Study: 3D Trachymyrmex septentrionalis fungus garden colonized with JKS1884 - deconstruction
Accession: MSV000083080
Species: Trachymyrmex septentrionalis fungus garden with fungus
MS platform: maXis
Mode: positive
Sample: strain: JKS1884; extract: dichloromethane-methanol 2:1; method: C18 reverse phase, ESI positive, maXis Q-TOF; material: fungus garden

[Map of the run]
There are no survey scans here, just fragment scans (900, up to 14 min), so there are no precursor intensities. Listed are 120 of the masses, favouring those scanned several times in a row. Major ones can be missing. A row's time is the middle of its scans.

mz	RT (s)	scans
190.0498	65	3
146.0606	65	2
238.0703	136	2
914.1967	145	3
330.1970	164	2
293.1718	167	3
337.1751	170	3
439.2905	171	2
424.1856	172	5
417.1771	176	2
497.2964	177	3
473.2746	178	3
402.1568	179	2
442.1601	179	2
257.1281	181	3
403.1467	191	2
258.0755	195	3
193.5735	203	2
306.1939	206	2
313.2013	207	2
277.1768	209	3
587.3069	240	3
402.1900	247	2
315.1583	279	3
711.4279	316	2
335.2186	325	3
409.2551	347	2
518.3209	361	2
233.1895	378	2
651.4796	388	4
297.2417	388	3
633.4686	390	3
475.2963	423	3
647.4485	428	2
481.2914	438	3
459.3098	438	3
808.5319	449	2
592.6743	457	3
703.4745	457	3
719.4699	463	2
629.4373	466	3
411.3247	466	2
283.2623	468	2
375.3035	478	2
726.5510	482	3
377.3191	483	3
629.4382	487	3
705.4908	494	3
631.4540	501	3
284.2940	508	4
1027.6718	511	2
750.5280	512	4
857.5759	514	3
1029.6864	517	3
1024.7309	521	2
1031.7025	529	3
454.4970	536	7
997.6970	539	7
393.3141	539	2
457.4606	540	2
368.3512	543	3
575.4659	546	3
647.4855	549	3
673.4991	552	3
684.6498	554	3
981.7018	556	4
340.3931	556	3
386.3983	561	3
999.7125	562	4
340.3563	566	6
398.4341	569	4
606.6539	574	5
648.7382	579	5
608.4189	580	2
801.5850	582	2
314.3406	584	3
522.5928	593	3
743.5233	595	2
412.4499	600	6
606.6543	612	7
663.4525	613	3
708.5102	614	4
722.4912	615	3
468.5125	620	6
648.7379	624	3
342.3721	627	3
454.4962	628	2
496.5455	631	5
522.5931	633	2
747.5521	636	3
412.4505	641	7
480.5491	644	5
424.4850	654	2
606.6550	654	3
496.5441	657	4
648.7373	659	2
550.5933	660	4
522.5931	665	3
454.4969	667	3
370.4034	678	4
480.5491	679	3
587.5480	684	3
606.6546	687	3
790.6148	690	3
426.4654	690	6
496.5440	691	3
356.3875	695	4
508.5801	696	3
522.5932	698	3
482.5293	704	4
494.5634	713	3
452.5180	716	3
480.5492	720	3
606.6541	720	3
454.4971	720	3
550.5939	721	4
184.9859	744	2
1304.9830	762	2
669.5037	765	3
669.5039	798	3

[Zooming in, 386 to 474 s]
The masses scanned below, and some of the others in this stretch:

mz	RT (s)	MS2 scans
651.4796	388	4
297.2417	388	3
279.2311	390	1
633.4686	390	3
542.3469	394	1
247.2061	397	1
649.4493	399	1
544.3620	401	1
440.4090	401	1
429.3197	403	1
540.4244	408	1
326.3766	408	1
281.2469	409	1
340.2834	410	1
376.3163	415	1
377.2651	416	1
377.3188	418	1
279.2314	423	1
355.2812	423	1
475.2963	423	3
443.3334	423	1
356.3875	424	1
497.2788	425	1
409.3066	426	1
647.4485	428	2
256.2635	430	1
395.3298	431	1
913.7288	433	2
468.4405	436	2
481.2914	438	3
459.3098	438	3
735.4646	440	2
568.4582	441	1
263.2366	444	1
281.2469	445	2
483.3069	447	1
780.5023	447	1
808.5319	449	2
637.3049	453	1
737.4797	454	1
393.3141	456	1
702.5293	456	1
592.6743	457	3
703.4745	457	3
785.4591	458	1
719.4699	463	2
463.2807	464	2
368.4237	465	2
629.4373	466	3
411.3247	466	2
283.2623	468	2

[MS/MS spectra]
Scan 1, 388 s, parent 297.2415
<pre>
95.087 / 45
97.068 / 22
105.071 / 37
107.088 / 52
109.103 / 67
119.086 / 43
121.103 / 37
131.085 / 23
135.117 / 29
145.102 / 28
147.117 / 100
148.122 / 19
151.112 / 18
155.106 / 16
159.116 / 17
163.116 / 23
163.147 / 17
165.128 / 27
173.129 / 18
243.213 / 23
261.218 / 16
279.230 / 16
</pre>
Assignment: Composition C18H33O3+; not identified further. This scan alone may not settle the call.

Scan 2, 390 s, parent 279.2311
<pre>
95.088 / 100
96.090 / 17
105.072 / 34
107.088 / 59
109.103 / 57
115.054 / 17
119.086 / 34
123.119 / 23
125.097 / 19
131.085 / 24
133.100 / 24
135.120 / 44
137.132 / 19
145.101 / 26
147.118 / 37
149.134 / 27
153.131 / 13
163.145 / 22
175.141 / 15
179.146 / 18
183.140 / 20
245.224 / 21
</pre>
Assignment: Composition C18H31O2+; not identified further. This scan alone may not settle the call. Much of the strong signal is not assigned to this ion.

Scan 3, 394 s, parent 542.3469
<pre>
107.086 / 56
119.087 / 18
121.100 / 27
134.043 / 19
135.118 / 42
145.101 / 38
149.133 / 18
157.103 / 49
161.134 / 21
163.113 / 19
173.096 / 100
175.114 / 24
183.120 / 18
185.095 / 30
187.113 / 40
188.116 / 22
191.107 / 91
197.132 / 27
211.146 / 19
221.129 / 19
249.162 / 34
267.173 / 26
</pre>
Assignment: Tentative composition C32H48NO6+. This scan alone may not settle the call.

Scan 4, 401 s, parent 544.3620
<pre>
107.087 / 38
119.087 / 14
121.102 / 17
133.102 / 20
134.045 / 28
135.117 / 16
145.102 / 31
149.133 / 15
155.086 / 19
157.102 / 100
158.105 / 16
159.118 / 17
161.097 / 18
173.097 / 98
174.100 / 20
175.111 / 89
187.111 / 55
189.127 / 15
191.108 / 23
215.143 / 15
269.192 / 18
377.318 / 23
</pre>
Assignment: Tentative composition C32H50NO6+. Confidence 0.59.
Peak assignments: 107.087 C8H11+ | 121.102 C9H13+ | 134.045 C4H8NO4+ | 135.117 C10H15+ | 145.102 C11H13+ | 149.133 C11H17+ | 155.086 C12H11+ | 157.102 C12H13+ | 161.097 C11H13O+ | 173.097 C12H13O+ | 175.111 C12H15O+ | 187.111 C13H15O+ | 189.127 C13H17O+ | 191.108 C12H15O2+ | 215.143 C15H19O+ | 269.192 C19H25O+

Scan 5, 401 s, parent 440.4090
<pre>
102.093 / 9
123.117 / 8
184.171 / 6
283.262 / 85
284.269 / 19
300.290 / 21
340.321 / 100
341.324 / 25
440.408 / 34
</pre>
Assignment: Ion C27H54NO3+, likely [M+H]+ of C27H53NO3; structure open. Confidence 0.89.
Peak assignments: 123.117 C9H15+ | 184.171 C11H22NO+ | 283.262 C18H35O2+ | 300.290 C18H38NO2+ | 340.321 C21H42NO2+ | 440.408 precursor
Possible structures for C27H53NO3 [M+H]+ (probability): CCCCCCCCCCCCCCCC(=O)OCCN1C(C)(C)CC(O)CC1(C)C (in silico): 20% | not listed: 80%

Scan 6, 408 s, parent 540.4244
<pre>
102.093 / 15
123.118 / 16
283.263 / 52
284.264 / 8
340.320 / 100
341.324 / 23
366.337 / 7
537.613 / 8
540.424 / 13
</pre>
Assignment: Ion C31H58NO6+, likely [M+H]+ of C31H57NO6; structure open. Confidence 0.81. Class: Fatty Acyls.
Peak assignments: 123.118 C9H15+ | 283.263 C18H35O2+ | 340.320 C21H42NO2+ | 366.337 C23H44NO2+ | 540.424 precursor
Possible structures for C31H57NO6 [M+H]+ (probability): CCCCCCCCCCCCCCCC(=O)OCCN1C(C)(C)CC(OC(=O)CCC(=O)O)CC1(C)C (in silico): 23% | not listed: 77%

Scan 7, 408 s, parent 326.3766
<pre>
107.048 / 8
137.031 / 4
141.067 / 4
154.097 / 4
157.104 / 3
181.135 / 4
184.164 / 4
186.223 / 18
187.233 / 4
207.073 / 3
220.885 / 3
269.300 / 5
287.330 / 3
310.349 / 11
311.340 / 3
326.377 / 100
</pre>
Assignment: Tentatively Didecyl-dimethylammonium, CCCCCCCCCC[N+](C)(C)CCCCCCCCCC or a related isomer (C22H48N, [M]+).

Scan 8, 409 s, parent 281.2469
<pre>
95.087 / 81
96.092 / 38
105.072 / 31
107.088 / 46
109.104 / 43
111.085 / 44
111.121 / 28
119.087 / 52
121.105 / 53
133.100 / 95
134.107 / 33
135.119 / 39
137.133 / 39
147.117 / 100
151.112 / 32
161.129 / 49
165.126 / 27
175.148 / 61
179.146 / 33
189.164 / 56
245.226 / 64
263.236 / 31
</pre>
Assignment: Composition C18H33O2+; not identified further. This scan alone may not settle the call. Much of the strong signal is not assigned to this ion.

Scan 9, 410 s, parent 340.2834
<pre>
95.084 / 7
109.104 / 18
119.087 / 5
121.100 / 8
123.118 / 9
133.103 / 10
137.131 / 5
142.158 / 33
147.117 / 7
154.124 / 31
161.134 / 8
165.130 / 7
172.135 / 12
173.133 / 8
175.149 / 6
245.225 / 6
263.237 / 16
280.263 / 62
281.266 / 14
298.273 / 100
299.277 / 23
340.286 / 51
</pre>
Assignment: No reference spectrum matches. No formula scored well. Neutral losses: C2H2O to 298.273, C2H4O2 to 280.263. Fragments with one fitting formula: 119.087 C9H11+.

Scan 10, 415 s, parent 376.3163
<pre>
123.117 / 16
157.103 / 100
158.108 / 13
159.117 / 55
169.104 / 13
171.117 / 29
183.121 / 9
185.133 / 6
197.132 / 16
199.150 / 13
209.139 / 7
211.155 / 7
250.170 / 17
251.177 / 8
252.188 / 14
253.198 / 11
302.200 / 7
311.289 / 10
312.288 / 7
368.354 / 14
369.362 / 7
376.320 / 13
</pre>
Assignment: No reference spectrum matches. No formula scored well. Fragments with one fitting formula: 171.117 C13H15+, 159.117 C12H15+, 123.117 C9H15+.

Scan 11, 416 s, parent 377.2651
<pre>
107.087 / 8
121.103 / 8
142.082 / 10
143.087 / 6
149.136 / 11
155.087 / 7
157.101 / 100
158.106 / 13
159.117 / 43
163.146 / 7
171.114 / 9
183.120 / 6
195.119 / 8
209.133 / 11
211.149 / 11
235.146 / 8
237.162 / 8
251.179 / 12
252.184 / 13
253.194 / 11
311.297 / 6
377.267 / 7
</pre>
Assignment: Likely the lipid MG 18:2 (C21H38O4, [M+Na]+). Another ion of the same compound would help confirm this. Confidence 0.89.
Peak assignments: 143.087 C11H11+ | 155.087 C12H11+ | 157.101 C12H13+ | 159.117 C12H15+ | 377.267 precursor

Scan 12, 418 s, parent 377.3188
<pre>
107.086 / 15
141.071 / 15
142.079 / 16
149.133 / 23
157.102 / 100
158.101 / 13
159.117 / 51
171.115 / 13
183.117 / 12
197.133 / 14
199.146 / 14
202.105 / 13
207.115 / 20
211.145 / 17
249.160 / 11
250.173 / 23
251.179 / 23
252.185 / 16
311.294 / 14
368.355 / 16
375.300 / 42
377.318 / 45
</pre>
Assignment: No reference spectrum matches. No formula scored well. Fragments with one fitting formula: 159.117 C12H15+, 157.102 C12H13+, 149.133 C11H17+, 141.071 C11H9+, 107.086 C8H11+.

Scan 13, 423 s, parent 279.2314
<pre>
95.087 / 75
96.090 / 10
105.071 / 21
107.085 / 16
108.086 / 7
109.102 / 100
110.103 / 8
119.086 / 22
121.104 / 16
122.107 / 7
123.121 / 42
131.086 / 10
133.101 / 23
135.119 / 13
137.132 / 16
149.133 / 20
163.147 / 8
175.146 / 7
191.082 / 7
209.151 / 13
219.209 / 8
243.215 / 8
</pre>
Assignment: Composition C18H31O2+; not identified further. This scan alone may not settle the call. Confidence 0.98.
Peak assignments: 105.071 C8H9+ | 107.085 C8H11+ | 109.102 C8H13+ | 119.086 C9H11+ | 131.086 C10H11+ | 133.101 C10H13+ | 137.132 C10H17+ | 149.133 C11H17+

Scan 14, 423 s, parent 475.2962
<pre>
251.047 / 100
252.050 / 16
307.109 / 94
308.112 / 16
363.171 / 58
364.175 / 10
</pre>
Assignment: Ion C28H44O4P+, likely [M+H]+ of C28H43O4P; structure open. Confidence 0.90.
Peak assignments: 251.047 C12H12O4P+ | 307.109 C16H20O4P+ | 363.171 C20H28O4P+

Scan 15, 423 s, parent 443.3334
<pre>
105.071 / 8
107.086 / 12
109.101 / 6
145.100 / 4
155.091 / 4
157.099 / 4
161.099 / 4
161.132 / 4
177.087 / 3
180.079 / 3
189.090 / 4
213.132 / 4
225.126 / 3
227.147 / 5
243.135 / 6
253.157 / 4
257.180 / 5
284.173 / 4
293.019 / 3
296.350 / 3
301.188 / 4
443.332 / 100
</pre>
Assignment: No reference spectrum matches. No formula scored well. Fragments with one fitting formula: 161.132 C12H17+, 109.101 C8H13+, 107.086 C8H11+, 105.071 C8H9+.

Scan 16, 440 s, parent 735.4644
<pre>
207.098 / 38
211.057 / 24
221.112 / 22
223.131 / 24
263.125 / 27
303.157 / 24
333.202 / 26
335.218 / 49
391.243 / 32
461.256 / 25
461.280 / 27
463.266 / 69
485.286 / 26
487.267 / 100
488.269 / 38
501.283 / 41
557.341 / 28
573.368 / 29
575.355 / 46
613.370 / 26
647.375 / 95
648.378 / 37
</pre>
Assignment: Tentative composition C39H68NaO11+. Confidence 0.51.
Peak assignments: 207.098 C10H16NaO3+ | 211.057 C8H12NaO5+ | 223.131 C11H20NaO3+ | 263.125 C13H20NaO4+ | 303.157 C16H24NaO4+ | 335.218 C18H32NaO4+ | 391.243 C30H31+ | 463.266 C24H40NaO7+ | 485.286 C27H42NaO6+ | 487.267 C26H40NaO7+ | 501.283 C27H42NaO7+ | 575.355 C31H52NaO8+ | 647.375 C34H56NaO10+

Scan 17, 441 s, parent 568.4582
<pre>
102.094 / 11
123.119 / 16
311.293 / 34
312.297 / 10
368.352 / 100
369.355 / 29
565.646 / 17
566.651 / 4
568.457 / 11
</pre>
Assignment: Composition C33H62NO6+; not identified further. This scan alone may not settle the call.

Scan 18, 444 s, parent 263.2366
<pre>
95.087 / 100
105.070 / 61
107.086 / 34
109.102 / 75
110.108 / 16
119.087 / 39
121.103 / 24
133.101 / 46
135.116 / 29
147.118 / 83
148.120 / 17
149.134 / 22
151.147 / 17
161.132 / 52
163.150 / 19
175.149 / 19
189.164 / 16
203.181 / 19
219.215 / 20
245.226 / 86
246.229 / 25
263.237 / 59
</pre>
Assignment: Composition C18H31O+; not identified further. This scan alone may not settle the call.

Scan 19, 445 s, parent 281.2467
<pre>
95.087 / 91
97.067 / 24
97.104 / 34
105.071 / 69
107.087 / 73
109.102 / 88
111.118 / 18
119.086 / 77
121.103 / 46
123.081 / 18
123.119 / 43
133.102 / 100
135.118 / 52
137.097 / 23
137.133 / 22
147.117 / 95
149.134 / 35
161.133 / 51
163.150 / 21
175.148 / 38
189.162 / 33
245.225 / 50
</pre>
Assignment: Composition C18H33O2+; not identified further. Another ion of the same compound would help confirm this.

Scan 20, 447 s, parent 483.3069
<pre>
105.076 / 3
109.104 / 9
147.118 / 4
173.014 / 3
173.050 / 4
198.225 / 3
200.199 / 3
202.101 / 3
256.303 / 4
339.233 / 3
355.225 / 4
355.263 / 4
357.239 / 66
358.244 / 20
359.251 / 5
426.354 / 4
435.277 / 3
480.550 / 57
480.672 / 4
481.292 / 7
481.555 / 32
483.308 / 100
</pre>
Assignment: Tentative composition C28H44NaO5+. This scan alone may not settle the call.

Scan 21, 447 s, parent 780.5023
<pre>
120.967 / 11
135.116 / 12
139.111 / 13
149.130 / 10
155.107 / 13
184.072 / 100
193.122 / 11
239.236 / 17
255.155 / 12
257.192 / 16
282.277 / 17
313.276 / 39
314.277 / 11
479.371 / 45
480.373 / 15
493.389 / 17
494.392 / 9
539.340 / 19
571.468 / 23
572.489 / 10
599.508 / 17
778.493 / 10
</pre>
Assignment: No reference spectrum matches. No formula scored well. Fragments with one fitting formula: 155.107 C9H15O2+, 135.116 C10H15+.

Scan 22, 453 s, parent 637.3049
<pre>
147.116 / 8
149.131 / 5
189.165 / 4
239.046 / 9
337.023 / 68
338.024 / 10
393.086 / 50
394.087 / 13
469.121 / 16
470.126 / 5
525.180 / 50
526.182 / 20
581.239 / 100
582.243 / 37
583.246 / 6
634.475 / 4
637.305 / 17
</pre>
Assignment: Tentative composition C33H51O8P2+. Confidence 0.58.
Peak assignments: 189.165 C14H21+ | 239.046 C4H17O7P2+ | 337.023 C11H15O8P2+ | 393.086 C15H23O8P2+ | 469.121 C21H27O8P2+ | 525.180 C25H35O8P2+ | 637.305 precursor
Possible structures for C33H50O8P2 [M+H]+ (probability): CC(C)(C)c1ccc(OP2(=O)OCC3(CO2)COP(=O)(Oc2ccc(C(C)(C)C)cc2C(C)(C)C)OC3)c(C(C)(C)C)c1: 47% | not listed: 53%

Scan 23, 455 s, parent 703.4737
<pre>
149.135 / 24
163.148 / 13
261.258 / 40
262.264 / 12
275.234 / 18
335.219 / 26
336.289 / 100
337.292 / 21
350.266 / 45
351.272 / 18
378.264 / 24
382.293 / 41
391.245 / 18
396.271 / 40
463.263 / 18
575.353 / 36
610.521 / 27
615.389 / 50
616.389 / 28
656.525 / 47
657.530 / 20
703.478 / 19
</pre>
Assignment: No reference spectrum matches. No formula scored well. Fragments with one fitting formula: 163.148 C12H19+.

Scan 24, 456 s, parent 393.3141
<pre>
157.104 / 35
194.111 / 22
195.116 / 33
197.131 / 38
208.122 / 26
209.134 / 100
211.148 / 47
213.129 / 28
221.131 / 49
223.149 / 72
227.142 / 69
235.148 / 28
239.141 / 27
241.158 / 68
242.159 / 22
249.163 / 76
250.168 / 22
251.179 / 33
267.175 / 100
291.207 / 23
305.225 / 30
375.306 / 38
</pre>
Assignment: Tentative composition C28H41O+. Another ion of the same compound would help confirm this.

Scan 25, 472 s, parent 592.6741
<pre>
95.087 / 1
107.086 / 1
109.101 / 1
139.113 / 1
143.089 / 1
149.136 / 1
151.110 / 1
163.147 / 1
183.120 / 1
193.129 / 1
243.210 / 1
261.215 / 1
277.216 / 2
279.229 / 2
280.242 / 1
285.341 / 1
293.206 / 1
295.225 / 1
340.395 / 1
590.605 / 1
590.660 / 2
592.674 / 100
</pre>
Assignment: Composition C41H86N+; not identified further. This scan alone may not settle the call.

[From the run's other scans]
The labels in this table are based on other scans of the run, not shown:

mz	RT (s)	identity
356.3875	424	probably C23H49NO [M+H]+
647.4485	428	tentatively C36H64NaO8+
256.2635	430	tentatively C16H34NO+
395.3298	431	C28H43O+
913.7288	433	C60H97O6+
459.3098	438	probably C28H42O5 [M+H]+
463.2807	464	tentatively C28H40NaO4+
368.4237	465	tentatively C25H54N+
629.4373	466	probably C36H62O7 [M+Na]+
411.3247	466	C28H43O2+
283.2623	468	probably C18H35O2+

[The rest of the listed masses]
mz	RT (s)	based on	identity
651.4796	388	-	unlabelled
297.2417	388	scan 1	probably C18H33O3+
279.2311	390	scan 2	probably C18H31O2+ (the spectrum may be mixed)
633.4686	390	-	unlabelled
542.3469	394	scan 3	tentatively C32H48NO6+
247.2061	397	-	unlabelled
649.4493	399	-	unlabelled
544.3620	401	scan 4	tentatively C32H50NO6+
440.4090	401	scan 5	probably C27H53NO3 [M+H]+
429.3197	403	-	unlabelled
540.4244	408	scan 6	probably C31H57NO6 [M+H]+
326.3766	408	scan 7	tentatively Didecyl-dimethylammonium or an isomer, C22H48N [M]+, usually a lab contaminant
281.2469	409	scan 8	probably C18H33O2+ (the spectrum may be mixed)
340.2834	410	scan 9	unlabelled
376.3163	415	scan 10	unlabelled
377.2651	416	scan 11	likely MG 18:2, C21H38O4 [M+Na]+
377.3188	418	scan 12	unlabelled
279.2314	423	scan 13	probably C18H31O2+
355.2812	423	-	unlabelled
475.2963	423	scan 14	probably C28H43O4P [M+H]+
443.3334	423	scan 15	unlabelled
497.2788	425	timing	probably [M+Na]+ of the molecule that gives 475.2963 (C28H43O4P)
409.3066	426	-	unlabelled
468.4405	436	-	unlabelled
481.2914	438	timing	probably [M+Na]+ of the molecule that gives 459.3098 (C28H42O5)
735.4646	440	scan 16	tentatively C39H68NaO11+
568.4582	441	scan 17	probably C33H62NO6+
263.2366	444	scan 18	probably C18H31O+
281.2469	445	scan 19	probably C18H33O2+
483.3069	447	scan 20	tentatively C28H44NaO5+
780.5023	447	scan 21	unlabelled
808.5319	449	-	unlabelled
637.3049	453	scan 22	tentatively C33H51O8P2+
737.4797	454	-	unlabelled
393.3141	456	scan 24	tentatively C28H41O+
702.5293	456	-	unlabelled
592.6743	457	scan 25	probably C41H86N+
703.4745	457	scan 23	unlabelled
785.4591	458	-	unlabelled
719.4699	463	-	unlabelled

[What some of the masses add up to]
- At 423 s, 2 masses probably come from one molecule, C28H43O4P: 475.2963 [M+H]+ and 497.2788 [M+Na]+.
- At 438 s, 2 masses probably come from one molecule, C28H42O5: 459.3098 [M+H]+ and 481.2914 [M+Na]+.